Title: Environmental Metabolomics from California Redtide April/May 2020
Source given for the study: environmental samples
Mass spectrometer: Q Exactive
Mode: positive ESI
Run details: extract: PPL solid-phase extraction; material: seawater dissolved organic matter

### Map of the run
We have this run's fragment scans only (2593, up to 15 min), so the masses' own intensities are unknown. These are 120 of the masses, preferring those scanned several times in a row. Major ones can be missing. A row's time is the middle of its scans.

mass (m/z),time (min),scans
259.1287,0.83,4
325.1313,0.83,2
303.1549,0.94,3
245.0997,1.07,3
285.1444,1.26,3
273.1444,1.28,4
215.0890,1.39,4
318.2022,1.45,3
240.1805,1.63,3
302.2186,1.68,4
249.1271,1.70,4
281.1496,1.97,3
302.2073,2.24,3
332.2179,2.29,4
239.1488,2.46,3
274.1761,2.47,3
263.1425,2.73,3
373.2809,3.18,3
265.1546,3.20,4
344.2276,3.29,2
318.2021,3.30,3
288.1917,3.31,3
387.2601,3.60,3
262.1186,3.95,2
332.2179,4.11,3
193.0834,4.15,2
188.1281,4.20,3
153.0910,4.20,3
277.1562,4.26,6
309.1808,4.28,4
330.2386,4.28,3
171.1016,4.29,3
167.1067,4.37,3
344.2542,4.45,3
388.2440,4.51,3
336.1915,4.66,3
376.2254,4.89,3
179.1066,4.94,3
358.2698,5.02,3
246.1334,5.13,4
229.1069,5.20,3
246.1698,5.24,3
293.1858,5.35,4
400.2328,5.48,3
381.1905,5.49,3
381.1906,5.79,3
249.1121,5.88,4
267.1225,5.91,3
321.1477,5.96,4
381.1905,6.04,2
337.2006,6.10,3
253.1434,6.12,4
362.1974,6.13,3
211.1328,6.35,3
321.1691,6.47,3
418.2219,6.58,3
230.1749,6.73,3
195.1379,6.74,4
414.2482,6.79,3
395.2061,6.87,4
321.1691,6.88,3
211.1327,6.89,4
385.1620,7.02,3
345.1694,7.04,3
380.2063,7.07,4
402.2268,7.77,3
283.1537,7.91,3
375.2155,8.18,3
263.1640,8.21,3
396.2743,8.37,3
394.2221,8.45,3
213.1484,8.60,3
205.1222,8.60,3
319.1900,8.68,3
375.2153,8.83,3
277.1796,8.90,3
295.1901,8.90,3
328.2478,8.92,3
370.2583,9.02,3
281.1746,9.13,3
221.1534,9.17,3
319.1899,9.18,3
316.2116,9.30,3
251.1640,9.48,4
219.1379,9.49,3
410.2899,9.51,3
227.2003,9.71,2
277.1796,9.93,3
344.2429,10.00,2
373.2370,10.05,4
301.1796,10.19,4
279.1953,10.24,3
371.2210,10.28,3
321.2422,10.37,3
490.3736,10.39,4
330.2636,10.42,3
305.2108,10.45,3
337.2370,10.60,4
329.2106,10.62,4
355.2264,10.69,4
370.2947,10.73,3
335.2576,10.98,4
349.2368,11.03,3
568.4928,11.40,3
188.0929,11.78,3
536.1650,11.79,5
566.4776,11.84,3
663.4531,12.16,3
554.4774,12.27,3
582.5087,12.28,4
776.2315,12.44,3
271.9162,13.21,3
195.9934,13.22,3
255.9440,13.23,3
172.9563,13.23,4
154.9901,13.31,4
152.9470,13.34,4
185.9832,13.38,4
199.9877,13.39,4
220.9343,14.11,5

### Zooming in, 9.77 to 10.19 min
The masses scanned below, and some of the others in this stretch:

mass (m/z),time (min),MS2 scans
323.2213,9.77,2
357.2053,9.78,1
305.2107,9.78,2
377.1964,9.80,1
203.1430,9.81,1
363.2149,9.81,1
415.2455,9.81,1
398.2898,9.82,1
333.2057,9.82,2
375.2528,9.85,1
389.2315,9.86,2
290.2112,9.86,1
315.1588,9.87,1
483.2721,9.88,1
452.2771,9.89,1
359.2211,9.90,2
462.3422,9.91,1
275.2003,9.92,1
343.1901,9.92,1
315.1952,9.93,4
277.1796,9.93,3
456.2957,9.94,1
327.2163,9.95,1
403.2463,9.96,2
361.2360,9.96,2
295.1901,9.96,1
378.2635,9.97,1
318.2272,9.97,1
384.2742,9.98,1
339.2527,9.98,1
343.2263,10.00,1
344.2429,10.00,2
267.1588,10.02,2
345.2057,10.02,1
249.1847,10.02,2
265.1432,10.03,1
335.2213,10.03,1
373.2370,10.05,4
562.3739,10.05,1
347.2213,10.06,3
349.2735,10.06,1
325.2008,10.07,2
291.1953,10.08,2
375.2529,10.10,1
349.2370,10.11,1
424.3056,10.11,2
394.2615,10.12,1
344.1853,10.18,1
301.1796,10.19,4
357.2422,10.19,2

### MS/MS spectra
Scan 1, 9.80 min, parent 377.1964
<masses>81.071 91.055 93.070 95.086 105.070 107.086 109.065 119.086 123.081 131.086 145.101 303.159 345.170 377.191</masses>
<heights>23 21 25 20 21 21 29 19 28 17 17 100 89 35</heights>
C21H29O6+; most likely C21H28O6 as [M+H]+. No structure assigned. Confidence 0.83.
Peak formulas, by exact mass: m/z 81.071 C6H9+; m/z 91.055 C7H7+; m/z 93.070 C7H9+; m/z 95.086 C7H11+; m/z 105.070 C8H9+; m/z 107.086 C8H11+; m/z 109.065 C7H9O+; m/z 119.086 C9H11+; m/z 123.081 C8H11O+; m/z 131.086 C10H11+; m/z 145.101 C11H13+; m/z 303.159 C18H23O4+ loss of C3H6O2; m/z 345.170 C20H25O5+ loss of CH4O

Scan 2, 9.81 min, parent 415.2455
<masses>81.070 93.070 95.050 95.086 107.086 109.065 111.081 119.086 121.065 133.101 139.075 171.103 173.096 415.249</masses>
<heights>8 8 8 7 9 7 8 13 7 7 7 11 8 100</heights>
By mass alone: 121.065 C8H9O+, 119.086 C9H11+, 111.081 C7H11O+, 109.065 C7H9O+, 107.086 C8H11+, 95.086 C7H11+, 95.050 C6H7O+, 93.070 C7H9+, 81.070 C6H9+.

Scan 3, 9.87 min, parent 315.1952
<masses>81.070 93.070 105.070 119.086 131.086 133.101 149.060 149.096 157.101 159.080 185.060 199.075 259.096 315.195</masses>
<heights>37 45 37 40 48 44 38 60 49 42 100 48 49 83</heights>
Composition C20H27O3+; not identified further. Confidence 0.99.
Peak formulas, by exact mass: m/z 81.070 C6H9+; m/z 93.070 C7H9+; m/z 105.070 C8H9+; m/z 119.086 C9H11+; m/z 131.086 C10H11+; m/z 149.060 C9H9O2+; m/z 149.096 C10H13O+; m/z 157.101 C12H13+; m/z 159.080 C11H11O+; m/z 185.060 C12H9O2+; m/z 199.075 C13H11O2+; m/z 315.195 C20H27O3+ precursor

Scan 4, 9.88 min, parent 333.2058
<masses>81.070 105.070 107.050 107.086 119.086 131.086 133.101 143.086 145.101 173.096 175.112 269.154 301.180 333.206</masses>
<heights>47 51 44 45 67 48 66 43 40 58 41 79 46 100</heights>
Composition C20H29O4+; not identified further. Confidence 1.00.
Peak formulas, by exact mass: m/z 81.070 C6H9+; m/z 105.070 C8H9+; m/z 107.050 C7H7O+; m/z 107.086 C8H11+; m/z 119.086 C9H11+; m/z 131.086 C10H11+; m/z 143.086 C11H11+; m/z 145.101 C11H13+; m/z 173.096 C12H13O+; m/z 175.112 C12H15O+; m/z 269.154 C18H21O2+; m/z 301.180 C19H25O3+ loss of CH4O; m/z 333.206 C20H29O4+ precursor

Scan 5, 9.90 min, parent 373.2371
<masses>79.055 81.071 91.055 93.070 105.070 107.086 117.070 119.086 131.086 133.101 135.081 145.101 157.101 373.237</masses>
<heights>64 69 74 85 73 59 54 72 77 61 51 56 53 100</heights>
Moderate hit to Prorenoate, CC12CCC(=O)C=C1C1CC1C1C2CCC2(C)C1CCC2(O)CCC(=O)O; C23H32O4 as [M+H]+. The formula is firmer than the structure. Belongs to Steroids and steroid derivatives.
Peak formulas, by exact mass: m/z 79.055 C6H7+; m/z 81.071 C6H9+; m/z 91.055 C7H7+; m/z 93.070 C7H9+; m/z 105.070 C8H9+; m/z 107.086 C8H11+; m/z 117.070 C9H9+; m/z 119.086 C9H11+; m/z 131.086 C10H11+; m/z 135.081 C9H11O+; m/z 145.101 C11H13+; m/z 157.101 C12H13+; m/z 373.237 C23H33O4+ precursor

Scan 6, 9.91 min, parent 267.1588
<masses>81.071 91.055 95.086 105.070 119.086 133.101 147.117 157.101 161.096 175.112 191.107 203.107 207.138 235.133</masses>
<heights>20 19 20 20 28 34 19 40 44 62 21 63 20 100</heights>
Composition C15H23O4+; not identified further. Confidence 1.00.
Peak formulas, by exact mass: m/z 81.071 C6H9+; m/z 91.055 C7H7+; m/z 95.086 C7H11+; m/z 105.070 C8H9+; m/z 119.086 C9H11+; m/z 147.117 C11H15+; m/z 157.101 C12H13+; m/z 161.096 C11H13O+; m/z 175.112 C12H15O+ loss of C3H8O3; m/z 191.107 C12H15O2+ loss of C3H8O2; m/z 203.107 C13H15O2+; m/z 207.138 C13H19O2+ loss of C2H4O2; m/z 235.133 C14H19O3+ loss of CH4O

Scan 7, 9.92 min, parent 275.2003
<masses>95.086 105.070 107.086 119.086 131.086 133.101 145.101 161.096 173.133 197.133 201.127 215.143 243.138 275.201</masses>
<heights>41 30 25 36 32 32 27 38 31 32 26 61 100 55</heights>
Composition C18H27O2+; not identified further. Confidence 1.00.
Peak formulas, by exact mass: m/z 95.086 C7H11+; m/z 105.070 C8H9+; m/z 107.086 C8H11+; m/z 119.086 C9H11+; m/z 131.086 C10H11+; m/z 145.101 C11H13+; m/z 161.096 C11H13O+; m/z 173.133 C13H17+; m/z 197.133 C15H17+; m/z 201.127 C14H17O+ loss of C4H10O; m/z 215.143 C15H19O+ loss of C3H8O; m/z 275.201 C18H27O2+ precursor

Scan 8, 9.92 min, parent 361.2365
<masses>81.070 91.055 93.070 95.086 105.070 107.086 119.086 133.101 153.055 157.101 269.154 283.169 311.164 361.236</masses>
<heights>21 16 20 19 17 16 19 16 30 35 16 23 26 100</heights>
Composition C22H33O4+; not identified further. Confidence 1.00.
Peak formulas, by exact mass: m/z 81.070 C6H9+; m/z 91.055 C7H7+; m/z 93.070 C7H9+; m/z 95.086 C7H11+; m/z 105.070 C8H9+; m/z 107.086 C8H11+; m/z 119.086 C9H11+; m/z 153.055 C8H9O3+; m/z 157.101 C12H13+; m/z 283.169 C19H23O2+; m/z 361.236 C22H33O4+ precursor
Chance of each structure: Iloprost, CC#CCC(C)C(O)C=CC1C(O)CC2CC(=CCCCC(=O)O)CC21 as [M+H]+ 16%; O=C(O)CCCC(O)C(O)C=CC=CC=CC=CC1(O)CCCCCCC1 as [M+H-H2O]+ 3%; not listed 81%

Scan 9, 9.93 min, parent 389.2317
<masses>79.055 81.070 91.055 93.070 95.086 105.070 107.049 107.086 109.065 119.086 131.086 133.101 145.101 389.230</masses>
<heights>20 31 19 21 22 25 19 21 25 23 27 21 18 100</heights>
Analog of Canrenoic acid (CC12CCC(=O)C=C1C=CC1C2CCC2(C)C1CCC2(O)CCC(=O)O); mass difference +30.0106, +CH2O. Likely C23H32O5, observed as [M+H]+. The formula is firmer than the structure.
Peak formulas, by exact mass: m/z 79.055 C6H7+; m/z 81.070 C6H9+; m/z 91.055 C7H7+; m/z 93.070 C7H9+; m/z 95.086 C7H11+; m/z 105.070 C8H9+; m/z 107.049 C7H7O+; m/z 107.086 C8H11+; m/z 109.065 C7H9O+; m/z 119.086 C9H11+; m/z 131.086 C10H11+; m/z 145.101 C11H13+; m/z 389.230 C23H33O5+ precursor

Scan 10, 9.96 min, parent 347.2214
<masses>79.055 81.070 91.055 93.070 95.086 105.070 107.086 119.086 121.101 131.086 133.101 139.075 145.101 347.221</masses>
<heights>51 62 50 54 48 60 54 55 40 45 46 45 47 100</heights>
C21H31O4+; most likely C21H30O4 as [M+H]+. No structure assigned. Confidence 0.84.
Peak formulas, by exact mass: m/z 79.055 C6H7+; m/z 81.070 C6H9+; m/z 91.055 C7H7+; m/z 93.070 C7H9+; m/z 95.086 C7H11+; m/z 105.070 C8H9+; m/z 107.086 C8H11+; m/z 119.086 C9H11+; m/z 131.086 C10H11+; m/z 139.075 C8H11O2+; m/z 145.101 C11H13+; m/z 347.221 C21H31O4+ precursor

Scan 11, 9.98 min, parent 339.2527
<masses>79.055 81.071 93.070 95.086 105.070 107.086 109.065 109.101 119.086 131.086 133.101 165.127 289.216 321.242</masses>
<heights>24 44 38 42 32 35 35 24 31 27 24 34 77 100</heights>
Composition C20H35O4+; not identified further. Confidence 1.00.
Peak formulas, by exact mass: m/z 79.055 C6H7+; m/z 81.071 C6H9+; m/z 93.070 C7H9+; m/z 95.086 C7H11+; m/z 105.070 C8H9+; m/z 107.086 C8H11+; m/z 109.065 C7H9O+; m/z 109.101 C8H13+; m/z 119.086 C9H11+; m/z 131.086 C10H11+; m/z 165.127 C11H17O+; m/z 289.216 C19H29O2+; m/z 321.242 C20H33O3+ loss of H2O

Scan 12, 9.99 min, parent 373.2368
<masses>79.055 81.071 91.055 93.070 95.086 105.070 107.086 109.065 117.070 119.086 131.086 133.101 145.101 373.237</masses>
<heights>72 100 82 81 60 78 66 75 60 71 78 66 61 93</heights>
Formula C23H32O4, ion [M+H]+. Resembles Prorenoate (CC12CCC(=O)C=C1C1CC1C1C2CCC2(C)C1CCC2(O)CCC(=O)O) but not peak for peak; possibly an isomer.
Peak formulas, by exact mass: m/z 79.055 C6H7+; m/z 81.071 C6H9+; m/z 91.055 C7H7+; m/z 93.070 C7H9+; m/z 95.086 C7H11+; m/z 105.070 C8H9+; m/z 107.086 C8H11+; m/z 109.065 C7H9O+; m/z 117.070 C9H9+; m/z 119.086 C9H11+; m/z 131.086 C10H11+; m/z 145.101 C11H13+; m/z 373.237 C23H33O4+ precursor

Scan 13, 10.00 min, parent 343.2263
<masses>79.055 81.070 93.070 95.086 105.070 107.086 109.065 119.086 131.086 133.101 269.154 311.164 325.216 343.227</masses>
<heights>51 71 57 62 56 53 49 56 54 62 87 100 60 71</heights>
Composition C22H31O3+; not identified further. Confidence 1.00.
Peak formulas, by exact mass: m/z 79.055 C6H7+; m/z 81.070 C6H9+; m/z 93.070 C7H9+; m/z 95.086 C7H11+; m/z 105.070 C8H9+; m/z 107.086 C8H11+; m/z 109.065 C7H9O+; m/z 119.086 C9H11+; m/z 131.086 C10H11+; m/z 269.154 C18H21O2+ loss of C4H10O; m/z 325.216 C22H29O2+ loss of H2O; m/z 343.227 C22H31O3+ precursor

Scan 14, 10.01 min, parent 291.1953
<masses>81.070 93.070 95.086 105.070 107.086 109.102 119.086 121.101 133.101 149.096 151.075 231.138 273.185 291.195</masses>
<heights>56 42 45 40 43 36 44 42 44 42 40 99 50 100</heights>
Composition C18H27O3+; not identified further. Confidence 1.00.
Peak formulas, by exact mass: m/z 81.070 C6H9+; m/z 93.070 C7H9+; m/z 95.086 C7H11+; m/z 105.070 C8H9+; m/z 107.086 C8H11+; m/z 109.102 C8H13+; m/z 119.086 C9H11+; m/z 149.096 C10H13O+; m/z 151.075 C9H11O2+; m/z 231.138 C15H19O2+ loss of C3H8O; m/z 273.185 C18H25O2+ loss of H2O; m/z 291.195 C18H27O3+ precursor

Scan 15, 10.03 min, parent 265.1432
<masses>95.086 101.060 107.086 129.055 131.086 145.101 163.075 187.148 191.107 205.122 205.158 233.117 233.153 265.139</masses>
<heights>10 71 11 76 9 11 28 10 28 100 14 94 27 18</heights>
C15H21O4+; most likely C15H20O4 as [M+H]+. No structure assigned. Confidence 0.99.
Peak formulas, by exact mass: m/z 95.086 C7H11+; m/z 101.060 C5H9O2+; m/z 107.086 C8H11+; m/z 129.055 C6H9O3+; m/z 131.086 C10H11+; m/z 145.101 C11H13+; m/z 163.075 C10H11O2+; m/z 187.148 C14H19+ loss of CH2O4; m/z 191.107 C12H15O2+ loss of C3H6O2; m/z 205.122 C13H17O2+ loss of C2H4O2; m/z 233.117 C14H17O3+ loss of CH4O

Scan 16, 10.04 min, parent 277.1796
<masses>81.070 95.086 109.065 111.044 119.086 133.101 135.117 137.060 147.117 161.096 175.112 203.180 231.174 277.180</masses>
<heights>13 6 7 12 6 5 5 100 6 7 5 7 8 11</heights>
Composition C17H25O3+; not identified further. Confidence 1.00.
Peak formulas, by exact mass: m/z 81.070 C6H9+; m/z 95.086 C7H11+; m/z 109.065 C7H9O+; m/z 111.044 C6H7O2+; m/z 119.086 C9H11+; m/z 135.117 C10H15+; m/z 137.060 C8H9O2+; m/z 147.117 C11H15+; m/z 161.096 C11H13O+; m/z 175.112 C12H15O+; m/z 203.180 C15H23+ loss of C2H2O3; m/z 231.174 C16H23O+ loss of CH2O2; m/z 277.180 C17H25O3+ precursor

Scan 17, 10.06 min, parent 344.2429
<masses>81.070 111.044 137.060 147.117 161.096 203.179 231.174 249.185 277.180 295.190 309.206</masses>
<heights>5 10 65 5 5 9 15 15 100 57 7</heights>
Composition C18H34NO5+; not identified further. Confidence 1.00.
Peak formulas, by exact mass: m/z 81.070 C6H9+; m/z 111.044 C6H7O2+; m/z 137.060 C8H9O2+; m/z 147.117 C11H15+; m/z 161.096 C11H13O+; m/z 203.179 C15H23+; m/z 231.174 C16H23O+; m/z 249.185 C16H25O2+; m/z 277.180 C17H25O3+; m/z 295.190 C17H27O4+; m/z 309.206 C18H29O4+ loss of H2O + NH3

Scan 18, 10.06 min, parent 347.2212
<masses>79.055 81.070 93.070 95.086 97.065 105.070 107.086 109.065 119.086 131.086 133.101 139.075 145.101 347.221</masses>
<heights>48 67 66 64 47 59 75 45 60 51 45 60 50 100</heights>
C21H31O4+; most likely C21H30O4 as [M+H]+. No structure assigned. Confidence 0.82.
Peak formulas, by exact mass: m/z 79.055 C6H7+; m/z 81.070 C6H9+; m/z 93.070 C7H9+; m/z 95.086 C7H11+; m/z 97.065 C6H9O+; m/z 105.070 C8H9+; m/z 107.086 C8H11+; m/z 109.065 C7H9O+; m/z 119.086 C9H11+; m/z 131.086 C10H11+; m/z 139.075 C8H11O2+; m/z 145.101 C11H13+; m/z 347.221 C21H31O4+ precursor

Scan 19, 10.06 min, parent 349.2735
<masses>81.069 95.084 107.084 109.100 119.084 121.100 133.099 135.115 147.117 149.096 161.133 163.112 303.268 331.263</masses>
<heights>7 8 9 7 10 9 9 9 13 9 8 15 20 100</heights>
Composition C22H37O3+; not identified further. Confidence 1.00.
Peak formulas, by exact mass: m/z 147.117 C11H15+; m/z 149.096 C10H13O+; m/z 161.133 C12H17+; m/z 163.112 C11H15O+; m/z 303.268 C21H35O+ loss of CH2O2; m/z 331.263 C22H35O2+ loss of H2O
Chance of each structure for C22H36O3 [M+H]+: CC=Cc1oc(CCCCCCCCCCCCC(=O)O)c(C)c1C (in silico) 6%; CCCC=Cc1oc(CCCCCCCCCCC(=O)O)c(C)c1C 6%; not listed 88%

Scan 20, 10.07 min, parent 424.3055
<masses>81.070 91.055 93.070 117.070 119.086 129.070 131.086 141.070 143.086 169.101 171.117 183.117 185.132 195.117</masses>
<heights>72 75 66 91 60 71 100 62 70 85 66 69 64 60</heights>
C24H42NO5+; most likely C24H38O5 as [M+NH4]+. No structure assigned. Confidence 0.95.
Peak formulas, by exact mass: m/z 81.070 C6H9+; m/z 91.055 C7H7+; m/z 93.070 C7H9+; m/z 117.070 C9H9+; m/z 119.086 C9H11+; m/z 129.070 C10H9+; m/z 131.086 C10H11+; m/z 141.070 C11H9+; m/z 143.086 C11H11+; m/z 169.101 C13H13+; m/z 171.117 C13H15+; m/z 183.117 C14H15+; m/z 185.132 C14H17+; m/z 195.117 C15H15+

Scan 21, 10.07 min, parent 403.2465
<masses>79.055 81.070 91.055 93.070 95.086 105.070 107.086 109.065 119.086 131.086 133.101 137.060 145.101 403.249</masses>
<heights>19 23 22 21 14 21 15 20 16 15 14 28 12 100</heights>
C24H35O5+ fits the precursor's mass; [M+H]+ of C24H34O5. Structure not assigned.
Peak formulas, by exact mass: m/z 79.055 C6H7+; m/z 81.070 C6H9+; m/z 91.055 C7H7+; m/z 93.070 C7H9+; m/z 95.086 C7H11+; m/z 105.070 C8H9+; m/z 107.086 C8H11+; m/z 109.065 C7H9O+; m/z 119.086 C9H11+; m/z 131.086 C10H11+; m/z 137.060 C8H9O2+; m/z 145.101 C11H13+; m/z 403.249 C24H35O5+ precursor

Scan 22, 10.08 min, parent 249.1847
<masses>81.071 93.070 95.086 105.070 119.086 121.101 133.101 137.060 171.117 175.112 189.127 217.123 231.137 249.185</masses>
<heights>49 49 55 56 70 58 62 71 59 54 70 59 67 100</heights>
Composition C16H25O2+; not identified further. Confidence 1.00.
Peak formulas, by exact mass: m/z 81.071 C6H9+; m/z 93.070 C7H9+; m/z 95.086 C7H11+; m/z 105.070 C8H9+; m/z 119.086 C9H11+; m/z 137.060 C8H9O2+; m/z 171.117 C13H15+; m/z 175.112 C12H15O+ loss of C4H10O; m/z 189.127 C13H17O+ loss of C3H8O; m/z 249.185 C16H25O2+ precursor

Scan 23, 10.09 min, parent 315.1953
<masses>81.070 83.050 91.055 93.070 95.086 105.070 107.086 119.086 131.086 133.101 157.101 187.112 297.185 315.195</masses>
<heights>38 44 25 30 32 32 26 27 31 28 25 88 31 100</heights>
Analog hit: norethindrone | C#CC1(O)CCC2C3CC=C4CC(=O)CCC4C3CCC21C | [M+H]+ | delta +15.9949 | +O. That gives C20H26O3 ([M+H]+). The link is tentative.
Peak formulas, by exact mass: m/z 81.070 C6H9+; m/z 83.050 C5H7O+; m/z 91.055 C7H7+; m/z 93.070 C7H9+; m/z 95.086 C7H11+; m/z 105.070 C8H9+; m/z 107.086 C8H11+; m/z 119.086 C9H11+; m/z 131.086 C10H11+; m/z 157.101 C12H13+; m/z 187.112 C13H15O+; m/z 315.195 C20H27O3+ precursor

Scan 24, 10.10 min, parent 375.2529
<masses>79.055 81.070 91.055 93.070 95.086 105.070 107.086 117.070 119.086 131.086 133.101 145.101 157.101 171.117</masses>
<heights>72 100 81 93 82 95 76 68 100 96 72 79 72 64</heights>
C23H35O4+; most likely C23H34O4 as [M+H]+. No structure assigned. Confidence 0.94.
Peak formulas, by exact mass: m/z 79.055 C6H7+; m/z 81.070 C6H9+; m/z 91.055 C7H7+; m/z 93.070 C7H9+; m/z 95.086 C7H11+; m/z 105.070 C8H9+; m/z 107.086 C8H11+; m/z 117.070 C9H9+; m/z 119.086 C9H11+; m/z 131.086 C10H11+; m/z 145.101 C11H13+; m/z 157.101 C12H13+; m/z 171.117 C13H15+

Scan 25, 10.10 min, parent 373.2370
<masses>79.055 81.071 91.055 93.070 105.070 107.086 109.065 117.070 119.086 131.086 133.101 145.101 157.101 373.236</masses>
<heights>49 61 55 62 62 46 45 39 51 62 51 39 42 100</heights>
[M+H]+ of C23H32O4. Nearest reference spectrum Prorenoate, CC12CCC(=O)C=C1C1CC1C1C2CCC2(C)C1CCC2(O)CCC(=O)O; the fit is partial, so an isomer is as likely. Class: Steroids and steroid derivatives.
Peak formulas, by exact mass: m/z 79.055 C6H7+; m/z 81.071 C6H9+; m/z 91.055 C7H7+; m/z 93.070 C7H9+; m/z 105.070 C8H9+; m/z 107.086 C8H11+; m/z 109.065 C7H9O+; m/z 117.070 C9H9+; m/z 119.086 C9H11+; m/z 131.086 C10H11+; m/z 145.101 C11H13+; m/z 157.101 C12H13+; m/z 373.236 C23H33O4+ precursor

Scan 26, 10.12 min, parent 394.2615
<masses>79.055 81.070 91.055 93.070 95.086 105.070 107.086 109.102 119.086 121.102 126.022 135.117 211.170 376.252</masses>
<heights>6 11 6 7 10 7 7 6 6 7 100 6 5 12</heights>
C19H40NO5S+; most likely C19H39NO5S as [M+H]+. No structure assigned. Confidence 0.80.
Peak formulas, by exact mass: m/z 79.055 C6H7+; m/z 81.070 C6H9+; m/z 91.055 C7H7+; m/z 93.070 C7H9+; m/z 95.086 C7H11+; m/z 105.070 C8H9+; m/z 107.086 C8H11+; m/z 109.102 C8H13+; m/z 119.086 C9H11+; m/z 126.022 C2H8NO3S+; m/z 135.117 C10H15+; m/z 211.170 C13H23O2+; m/z 376.252 C19H38NO4S+ loss of H2O
Chance of each structure for C19H39NO5S [M+H]+: CCCCCCCCCCCCCCC(O)CC(=O)NCCS(=O)(=O)O (in silico) 11%; not listed 89%

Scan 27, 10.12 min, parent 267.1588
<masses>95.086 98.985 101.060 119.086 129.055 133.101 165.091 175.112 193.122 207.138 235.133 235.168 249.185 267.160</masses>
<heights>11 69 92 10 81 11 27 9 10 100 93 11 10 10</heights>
C15H23O4+; most likely C15H22O4 as [M+H]+. No structure assigned. Confidence 0.90.
Peak formulas, by exact mass: m/z 95.086 C7H11+; m/z 101.060 C5H9O2+; m/z 119.086 C9H11+; m/z 129.055 C6H9O3+; m/z 165.091 C10H13O2+; m/z 175.112 C12H15O+ loss of C3H8O3; m/z 193.122 C12H17O2+ loss of C3H6O2; m/z 207.138 C13H19O2+ loss of C2H4O2; m/z 235.133 C14H19O3+ loss of CH4O; m/z 267.160 C15H23O4+ precursor

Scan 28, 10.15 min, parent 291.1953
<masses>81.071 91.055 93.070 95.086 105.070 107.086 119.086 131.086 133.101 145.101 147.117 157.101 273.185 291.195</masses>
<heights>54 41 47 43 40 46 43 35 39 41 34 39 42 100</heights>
Composition C18H27O3+; not identified further. Confidence 1.00.
Peak formulas, by exact mass: m/z 81.071 C6H9+; m/z 91.055 C7H7+; m/z 93.070 C7H9+; m/z 95.086 C7H11+; m/z 105.070 C8H9+; m/z 107.086 C8H11+; m/z 119.086 C9H11+; m/z 131.086 C10H11+; m/z 145.101 C11H13+; m/z 147.117 C11H15+; m/z 157.101 C12H13+; m/z 273.185 C18H25O2+ loss of H2O; m/z 291.195 C18H27O3+ precursor

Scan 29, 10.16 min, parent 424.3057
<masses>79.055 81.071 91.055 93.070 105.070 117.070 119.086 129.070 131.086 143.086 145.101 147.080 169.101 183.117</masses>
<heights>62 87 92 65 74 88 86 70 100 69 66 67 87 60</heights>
C24H42NO5+; most likely C24H38O5 as [M+NH4]+. No structure assigned. Confidence 0.95.
Peak formulas, by exact mass: m/z 79.055 C6H7+; m/z 81.071 C6H9+; m/z 91.055 C7H7+; m/z 93.070 C7H9+; m/z 105.070 C8H9+; m/z 117.070 C9H9+; m/z 119.086 C9H11+; m/z 129.070 C10H9+; m/z 131.086 C10H11+; m/z 143.086 C11H11+; m/z 145.101 C11H13+; m/z 147.080 C10H11O+; m/z 169.101 C13H13+; m/z 183.117 C14H15+

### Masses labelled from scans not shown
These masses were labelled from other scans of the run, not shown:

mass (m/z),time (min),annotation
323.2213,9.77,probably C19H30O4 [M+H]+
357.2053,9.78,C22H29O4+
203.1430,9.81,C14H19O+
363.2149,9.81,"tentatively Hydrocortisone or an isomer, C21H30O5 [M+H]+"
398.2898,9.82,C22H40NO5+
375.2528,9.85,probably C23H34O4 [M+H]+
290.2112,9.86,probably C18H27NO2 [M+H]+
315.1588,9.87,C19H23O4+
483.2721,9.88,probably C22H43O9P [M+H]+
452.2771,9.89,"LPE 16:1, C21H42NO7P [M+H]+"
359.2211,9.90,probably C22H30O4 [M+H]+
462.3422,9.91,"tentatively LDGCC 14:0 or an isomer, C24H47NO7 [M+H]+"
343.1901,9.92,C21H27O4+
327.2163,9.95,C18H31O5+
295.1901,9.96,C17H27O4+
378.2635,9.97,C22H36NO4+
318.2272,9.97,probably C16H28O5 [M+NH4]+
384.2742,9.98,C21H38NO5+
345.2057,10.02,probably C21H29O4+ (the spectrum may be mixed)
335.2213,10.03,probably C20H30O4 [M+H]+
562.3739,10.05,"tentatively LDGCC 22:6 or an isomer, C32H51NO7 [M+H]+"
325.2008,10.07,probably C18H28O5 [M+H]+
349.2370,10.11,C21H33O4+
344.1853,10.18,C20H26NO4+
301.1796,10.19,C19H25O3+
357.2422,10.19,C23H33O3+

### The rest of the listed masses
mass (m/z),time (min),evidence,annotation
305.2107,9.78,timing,probably [M+H-H2O]+ of the molecule that gives 323.2213 (C19H30O4)
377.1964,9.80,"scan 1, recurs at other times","probably C21H28O6 [M+H]+ (perhaps background, or a peak's tail)"
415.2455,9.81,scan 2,unknown
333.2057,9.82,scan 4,C20H29O4+
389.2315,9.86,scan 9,probably C23H32O5 [M+H]+
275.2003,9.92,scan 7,C18H27O2+
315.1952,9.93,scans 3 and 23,probably C20H26O3 [M+H]+
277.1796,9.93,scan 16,C17H25O3+
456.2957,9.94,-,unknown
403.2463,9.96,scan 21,probably C24H34O5 [M+H]+
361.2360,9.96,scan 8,C22H33O4+
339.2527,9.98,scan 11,C20H35O4+
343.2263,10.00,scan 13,C22H31O3+
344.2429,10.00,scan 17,C18H34NO5+
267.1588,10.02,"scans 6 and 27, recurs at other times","probably C15H22O4 [M+H]+ (perhaps background, or a peak's tail)"
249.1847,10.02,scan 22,C16H25O2+
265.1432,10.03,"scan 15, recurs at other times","probably C15H20O4 [M+H]+ (perhaps background, or a peak's tail)"
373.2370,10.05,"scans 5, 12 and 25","tentatively Prorenoate or an isomer, C23H32O4 [M+H]+"
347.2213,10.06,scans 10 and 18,probably C21H30O4 [M+H]+
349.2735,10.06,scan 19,C22H37O3+
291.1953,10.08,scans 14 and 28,C18H27O3+
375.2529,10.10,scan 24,probably C23H34O4 [M+H]+
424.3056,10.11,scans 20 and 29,probably C24H38O5 [M+NH4]+
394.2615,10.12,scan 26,probably C19H39NO5S [M+H]+

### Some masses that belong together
- At 9.77 min, 2 masses probably come from one molecule, C19H30O4: 323.2213 [M+H]+ and 305.2107 [M+H-H2O]+.